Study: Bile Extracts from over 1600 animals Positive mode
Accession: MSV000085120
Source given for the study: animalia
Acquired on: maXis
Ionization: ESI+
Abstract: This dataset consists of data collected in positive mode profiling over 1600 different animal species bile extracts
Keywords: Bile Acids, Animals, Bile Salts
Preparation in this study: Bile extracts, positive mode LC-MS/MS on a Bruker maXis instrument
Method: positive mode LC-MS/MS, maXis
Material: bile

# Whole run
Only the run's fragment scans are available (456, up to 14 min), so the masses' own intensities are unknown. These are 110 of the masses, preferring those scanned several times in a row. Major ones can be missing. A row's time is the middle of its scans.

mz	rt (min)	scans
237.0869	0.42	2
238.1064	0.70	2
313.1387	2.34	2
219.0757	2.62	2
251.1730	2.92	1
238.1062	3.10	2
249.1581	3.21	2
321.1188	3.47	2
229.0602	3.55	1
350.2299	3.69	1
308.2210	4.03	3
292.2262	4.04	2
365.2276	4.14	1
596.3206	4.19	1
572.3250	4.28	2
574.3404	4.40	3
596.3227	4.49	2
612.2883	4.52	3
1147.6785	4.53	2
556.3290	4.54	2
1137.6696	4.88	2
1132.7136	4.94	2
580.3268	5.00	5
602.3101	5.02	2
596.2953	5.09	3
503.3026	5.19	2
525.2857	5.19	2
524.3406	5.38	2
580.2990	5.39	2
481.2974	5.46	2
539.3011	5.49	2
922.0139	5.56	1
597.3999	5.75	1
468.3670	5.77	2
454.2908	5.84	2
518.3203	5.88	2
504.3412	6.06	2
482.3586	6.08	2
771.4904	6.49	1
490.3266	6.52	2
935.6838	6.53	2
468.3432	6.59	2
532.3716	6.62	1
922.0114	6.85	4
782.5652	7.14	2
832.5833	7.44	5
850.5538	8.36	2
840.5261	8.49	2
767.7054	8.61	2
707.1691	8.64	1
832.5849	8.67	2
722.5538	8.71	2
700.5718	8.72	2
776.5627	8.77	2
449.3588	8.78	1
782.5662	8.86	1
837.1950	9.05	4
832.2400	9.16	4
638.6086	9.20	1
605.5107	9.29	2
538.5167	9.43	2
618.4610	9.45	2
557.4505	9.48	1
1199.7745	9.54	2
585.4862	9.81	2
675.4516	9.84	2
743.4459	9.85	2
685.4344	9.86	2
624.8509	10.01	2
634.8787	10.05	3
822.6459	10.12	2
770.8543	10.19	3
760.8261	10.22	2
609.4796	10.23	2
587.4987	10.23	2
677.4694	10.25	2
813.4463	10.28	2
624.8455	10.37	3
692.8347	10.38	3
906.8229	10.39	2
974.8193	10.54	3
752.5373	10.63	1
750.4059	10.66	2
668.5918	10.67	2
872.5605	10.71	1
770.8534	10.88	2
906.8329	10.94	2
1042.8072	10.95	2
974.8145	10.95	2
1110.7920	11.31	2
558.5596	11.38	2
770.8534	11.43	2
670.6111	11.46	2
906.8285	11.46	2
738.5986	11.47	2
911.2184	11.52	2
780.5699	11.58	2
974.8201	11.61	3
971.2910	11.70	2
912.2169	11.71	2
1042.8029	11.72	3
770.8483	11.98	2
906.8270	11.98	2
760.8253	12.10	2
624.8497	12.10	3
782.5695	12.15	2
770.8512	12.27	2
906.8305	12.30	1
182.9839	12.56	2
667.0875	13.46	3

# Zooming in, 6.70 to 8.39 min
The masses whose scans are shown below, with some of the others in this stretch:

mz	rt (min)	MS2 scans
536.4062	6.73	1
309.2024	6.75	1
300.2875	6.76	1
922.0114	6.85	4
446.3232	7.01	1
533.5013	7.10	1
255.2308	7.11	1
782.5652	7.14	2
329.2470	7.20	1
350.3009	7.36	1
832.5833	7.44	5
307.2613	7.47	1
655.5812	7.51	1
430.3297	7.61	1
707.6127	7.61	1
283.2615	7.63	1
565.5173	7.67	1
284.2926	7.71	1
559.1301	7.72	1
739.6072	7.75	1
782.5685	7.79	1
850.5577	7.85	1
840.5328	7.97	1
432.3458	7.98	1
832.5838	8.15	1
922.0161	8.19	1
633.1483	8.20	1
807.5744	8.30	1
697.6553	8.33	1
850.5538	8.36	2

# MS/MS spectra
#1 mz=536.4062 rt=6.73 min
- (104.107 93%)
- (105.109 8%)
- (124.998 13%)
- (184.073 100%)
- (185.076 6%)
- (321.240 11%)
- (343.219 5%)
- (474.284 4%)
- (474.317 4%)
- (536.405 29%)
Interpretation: A weak lead: LPC O-20:1, C28H58NO6P, [M+H]+. (p = 0.54)

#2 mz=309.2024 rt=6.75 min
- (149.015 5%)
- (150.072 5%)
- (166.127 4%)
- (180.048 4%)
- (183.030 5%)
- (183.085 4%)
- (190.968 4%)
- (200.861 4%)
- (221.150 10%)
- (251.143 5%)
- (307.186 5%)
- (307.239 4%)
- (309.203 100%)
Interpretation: [M+Na]+ of C16H30O4; a weak lead is 2,2,4-Trimethyl-1,3-pentadienol diisobutyrate, CC(C)C(=O)OCC(C)(C)C(OC(=O)C(C)C)C(C)C or something close to it.

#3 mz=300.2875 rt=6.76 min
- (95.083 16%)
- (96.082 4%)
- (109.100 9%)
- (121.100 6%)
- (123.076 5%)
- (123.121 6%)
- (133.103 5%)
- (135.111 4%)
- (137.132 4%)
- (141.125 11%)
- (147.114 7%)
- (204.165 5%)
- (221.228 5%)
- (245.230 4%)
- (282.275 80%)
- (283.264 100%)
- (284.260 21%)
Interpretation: Mass differences fit H2O to 282.275. [M+H]+ of C18H37NO2; a weak lead is Palmitoylethanolamide, CCCCCCCCCCCCCCCC(=O)NCCO or something close to it. A better scan would help confirm this. (p = 0.65).
Structure candidates for C18H37NO2 [M+H]+, most likely first:
  Palmitoylethanolamide, CCCCCCCCCCCCCCCC(=O)NCCO 35%
  not listed 65%

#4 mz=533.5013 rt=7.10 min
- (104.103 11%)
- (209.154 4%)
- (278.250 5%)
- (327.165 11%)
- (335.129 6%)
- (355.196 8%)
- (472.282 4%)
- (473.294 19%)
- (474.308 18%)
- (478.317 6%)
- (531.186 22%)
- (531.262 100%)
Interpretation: Best ion formula, uncertain: C32H66N2NaO2+. This ion alone may not settle the call. Much of the strong signal is not assigned to this ion.

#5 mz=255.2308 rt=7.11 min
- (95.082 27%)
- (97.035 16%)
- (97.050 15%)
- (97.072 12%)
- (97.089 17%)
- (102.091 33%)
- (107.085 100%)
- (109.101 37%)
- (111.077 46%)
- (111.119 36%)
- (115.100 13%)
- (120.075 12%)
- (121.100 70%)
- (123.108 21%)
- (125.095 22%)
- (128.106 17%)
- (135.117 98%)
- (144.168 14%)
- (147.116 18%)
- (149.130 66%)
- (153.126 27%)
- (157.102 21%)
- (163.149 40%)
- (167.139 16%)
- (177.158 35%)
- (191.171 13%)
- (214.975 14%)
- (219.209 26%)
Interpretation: Mass differences fit 2 H2O to 219.209. Ion formula C16H31O2+; adduct and structure open. Much of the strong signal is not assigned to this ion.

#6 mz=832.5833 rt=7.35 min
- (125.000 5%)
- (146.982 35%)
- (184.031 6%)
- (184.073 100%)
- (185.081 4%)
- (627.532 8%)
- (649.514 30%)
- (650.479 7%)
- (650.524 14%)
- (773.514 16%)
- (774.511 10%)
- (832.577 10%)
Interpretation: Best ion formula, uncertain: C46H84NNaO8P+. (p = 0.61) Likely class: Glycerophospholipids.

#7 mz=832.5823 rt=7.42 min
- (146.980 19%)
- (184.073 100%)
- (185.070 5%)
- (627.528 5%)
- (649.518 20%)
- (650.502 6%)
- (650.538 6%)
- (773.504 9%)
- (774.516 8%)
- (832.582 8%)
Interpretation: Best ion formula, uncertain: C46H84NNaO8P+. (p = 0.61) Likely class: Glycerophospholipids.

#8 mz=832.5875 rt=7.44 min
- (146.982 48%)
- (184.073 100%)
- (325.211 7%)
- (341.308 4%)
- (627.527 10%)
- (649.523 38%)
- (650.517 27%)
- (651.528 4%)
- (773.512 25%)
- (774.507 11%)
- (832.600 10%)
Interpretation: Mass differences fit C3H9N to 773.512. Best ion formula, uncertain: C46H84NNaO8P+. (p = 0.61) Likely class: Glycerophospholipids.

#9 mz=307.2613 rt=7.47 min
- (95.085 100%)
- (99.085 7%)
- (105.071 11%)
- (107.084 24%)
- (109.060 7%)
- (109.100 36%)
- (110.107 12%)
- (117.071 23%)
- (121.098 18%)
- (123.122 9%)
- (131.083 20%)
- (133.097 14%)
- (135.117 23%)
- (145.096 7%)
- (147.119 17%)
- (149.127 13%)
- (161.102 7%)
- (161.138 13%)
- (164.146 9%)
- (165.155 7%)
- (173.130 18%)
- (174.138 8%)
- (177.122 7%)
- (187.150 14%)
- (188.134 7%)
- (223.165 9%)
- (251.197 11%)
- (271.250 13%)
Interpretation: Ion formula C20H35O2+; adduct and structure open. (p = 0.99)

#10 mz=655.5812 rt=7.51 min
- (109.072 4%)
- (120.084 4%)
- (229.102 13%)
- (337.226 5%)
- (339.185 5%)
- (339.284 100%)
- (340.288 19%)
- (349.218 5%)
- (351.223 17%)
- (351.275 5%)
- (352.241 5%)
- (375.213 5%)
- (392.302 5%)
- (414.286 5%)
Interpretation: Best ion formula, uncertain: C38H80NaO6+. (p = 0.76)

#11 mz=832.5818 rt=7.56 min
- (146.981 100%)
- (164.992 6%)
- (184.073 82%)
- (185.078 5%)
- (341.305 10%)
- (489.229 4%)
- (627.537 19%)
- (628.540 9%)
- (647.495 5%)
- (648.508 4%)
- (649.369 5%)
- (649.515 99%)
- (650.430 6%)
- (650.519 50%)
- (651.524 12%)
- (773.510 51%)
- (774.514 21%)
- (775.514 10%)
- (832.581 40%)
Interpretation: Mass differences fit C3H9N to 773.510. Best ion formula, uncertain: C46H84NNaO8P+. (p = 0.61)

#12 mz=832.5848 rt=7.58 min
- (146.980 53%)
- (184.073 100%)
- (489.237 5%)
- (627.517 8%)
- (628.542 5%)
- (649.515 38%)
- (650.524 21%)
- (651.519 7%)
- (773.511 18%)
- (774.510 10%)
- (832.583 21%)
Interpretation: Mass differences fit C3H9N to 773.511. Best ion formula, uncertain: C46H84NNaO8P+. (p = 0.61) Likely class: Glycerophospholipids.

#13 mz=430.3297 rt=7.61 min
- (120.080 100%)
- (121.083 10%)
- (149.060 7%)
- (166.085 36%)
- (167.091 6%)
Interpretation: Ion C27H44NO3+, likely [M+H]+ of C27H43NO3; structure open. (p = 1.00) Likely class: Carboxylic acids and derivatives.

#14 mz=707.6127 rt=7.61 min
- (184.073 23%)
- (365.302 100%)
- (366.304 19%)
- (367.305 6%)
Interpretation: Ion formula C42H84NaO6+; adduct and structure open. (p = 0.98)

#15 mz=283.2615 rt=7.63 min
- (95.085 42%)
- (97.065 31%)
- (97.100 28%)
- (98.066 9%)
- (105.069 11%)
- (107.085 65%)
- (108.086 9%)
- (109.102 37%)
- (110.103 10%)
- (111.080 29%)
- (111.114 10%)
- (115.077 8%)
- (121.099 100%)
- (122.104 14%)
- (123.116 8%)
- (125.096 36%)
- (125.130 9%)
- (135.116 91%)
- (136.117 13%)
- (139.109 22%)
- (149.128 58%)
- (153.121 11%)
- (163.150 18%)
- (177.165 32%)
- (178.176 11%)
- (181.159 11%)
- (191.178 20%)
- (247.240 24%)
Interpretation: Mass differences fit 2 H2O to 247.240. Likely the lipid FA 18:1 (C18H34O2, [M+H]+). (p = 0.76)

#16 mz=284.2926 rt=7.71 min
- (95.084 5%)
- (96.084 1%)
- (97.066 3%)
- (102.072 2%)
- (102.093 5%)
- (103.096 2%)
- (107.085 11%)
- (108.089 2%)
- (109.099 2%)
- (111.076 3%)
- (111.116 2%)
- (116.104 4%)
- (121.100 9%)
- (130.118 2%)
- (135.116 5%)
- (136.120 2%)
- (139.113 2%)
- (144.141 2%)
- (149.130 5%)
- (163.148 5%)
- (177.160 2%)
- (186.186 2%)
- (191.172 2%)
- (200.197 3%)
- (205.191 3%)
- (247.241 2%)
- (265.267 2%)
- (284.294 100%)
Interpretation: Best ion formula, uncertain: C18H38NO+. A better scan would help confirm this.

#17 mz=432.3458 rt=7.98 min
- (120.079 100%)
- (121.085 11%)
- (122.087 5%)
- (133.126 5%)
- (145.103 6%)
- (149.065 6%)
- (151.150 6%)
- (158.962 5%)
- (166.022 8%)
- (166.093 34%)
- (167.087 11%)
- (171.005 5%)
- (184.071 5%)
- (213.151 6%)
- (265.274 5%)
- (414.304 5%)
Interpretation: Ion formula C27H46NO3+; adduct and structure open. (p = 0.98)

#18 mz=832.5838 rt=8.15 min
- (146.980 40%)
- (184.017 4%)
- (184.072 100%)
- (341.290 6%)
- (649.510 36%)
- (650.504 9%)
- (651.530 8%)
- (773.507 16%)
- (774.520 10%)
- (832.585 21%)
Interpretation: Mass differences fit C3H9N to 773.507. Best ion formula, uncertain: C46H84NNaO8P+. (p = 0.61) Likely class: Glycerophospholipids.

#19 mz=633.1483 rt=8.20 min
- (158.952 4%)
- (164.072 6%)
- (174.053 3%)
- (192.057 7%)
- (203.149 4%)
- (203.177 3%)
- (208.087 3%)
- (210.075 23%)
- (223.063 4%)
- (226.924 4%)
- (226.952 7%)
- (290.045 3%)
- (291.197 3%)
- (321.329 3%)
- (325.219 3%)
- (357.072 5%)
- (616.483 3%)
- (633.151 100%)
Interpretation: Likely siloxane background ion. A better scan would help confirm this. (p = 0.93)

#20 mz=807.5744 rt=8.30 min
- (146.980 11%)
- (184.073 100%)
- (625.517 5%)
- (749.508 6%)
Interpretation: Best ion formula, uncertain: C46H81NO8P+. The selected precursor is its M+1 isotope peak. (p = 0.50)

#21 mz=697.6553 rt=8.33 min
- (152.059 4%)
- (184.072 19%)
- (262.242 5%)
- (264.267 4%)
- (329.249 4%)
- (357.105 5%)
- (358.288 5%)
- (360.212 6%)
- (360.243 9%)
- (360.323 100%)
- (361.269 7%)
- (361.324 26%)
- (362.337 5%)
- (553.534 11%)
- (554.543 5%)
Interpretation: Best ion formula, uncertain: C44H86N2NaO2+. This ion alone may not settle the call. (p = 0.85)

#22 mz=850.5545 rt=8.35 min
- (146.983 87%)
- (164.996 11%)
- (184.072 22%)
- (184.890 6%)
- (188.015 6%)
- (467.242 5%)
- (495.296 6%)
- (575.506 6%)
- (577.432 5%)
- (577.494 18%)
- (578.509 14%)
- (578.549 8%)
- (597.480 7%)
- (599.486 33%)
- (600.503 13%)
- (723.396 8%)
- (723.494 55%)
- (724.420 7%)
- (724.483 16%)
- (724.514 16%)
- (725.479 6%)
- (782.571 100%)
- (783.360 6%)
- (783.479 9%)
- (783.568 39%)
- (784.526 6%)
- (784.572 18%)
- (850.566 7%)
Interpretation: Best ion formula, uncertain: C45H82NNaO10P+. This ion alone may not settle the call. (p = 0.58)

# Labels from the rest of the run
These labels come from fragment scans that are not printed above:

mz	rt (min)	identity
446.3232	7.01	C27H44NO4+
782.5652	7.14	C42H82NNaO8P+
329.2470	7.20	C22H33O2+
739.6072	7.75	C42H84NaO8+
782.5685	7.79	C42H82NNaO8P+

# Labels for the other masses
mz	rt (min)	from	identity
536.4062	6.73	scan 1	tentatively LPC O-20:1, C28H58NO6P [M+H]+
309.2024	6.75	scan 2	tentatively 2,2,4-Trimethyl-1,3-pentadienol diisobutyrate or an isomer, C16H30O4 [M+Na]+, usually a lab contaminant
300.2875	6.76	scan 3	tentatively Palmitoylethanolamide or an isomer, C18H37NO2 [M+H]+
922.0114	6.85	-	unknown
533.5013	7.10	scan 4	tentatively C32H66N2NaO2+ (the spectrum may be mixed)
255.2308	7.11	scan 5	probably C16H31O2+ (the spectrum may be mixed)
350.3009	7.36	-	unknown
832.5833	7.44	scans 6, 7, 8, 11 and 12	tentatively C46H84NNaO8P+
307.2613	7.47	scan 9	C20H35O2+
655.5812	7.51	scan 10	tentatively C38H80NaO6+
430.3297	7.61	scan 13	probably C27H43NO3 [M+H]+
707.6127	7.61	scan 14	C42H84NaO6+
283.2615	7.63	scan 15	likely FA 18:1, C18H34O2 [M+H]+
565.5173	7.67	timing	probably [2M+H]+ of the molecule that gives 283.2615 (likely FA 18:1)
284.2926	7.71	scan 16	tentatively C18H38NO+
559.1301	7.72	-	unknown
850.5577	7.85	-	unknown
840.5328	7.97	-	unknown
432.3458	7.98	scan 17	C27H46NO3+
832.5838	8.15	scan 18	tentatively C46H84NNaO8P+
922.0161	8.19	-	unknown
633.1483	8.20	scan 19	probably a siloxane background ion
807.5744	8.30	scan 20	perhaps an isotope peak of C46H81NO8P+
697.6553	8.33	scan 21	tentatively C44H86N2NaO2+
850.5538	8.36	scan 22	tentatively C45H82NNaO10P+

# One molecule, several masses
- At 7.63 min, 2 masses probably come from one molecule, likely FA 18:1 (C18H34O2): 283.2615 [M+H]+ and 565.5173 [2M+H]+.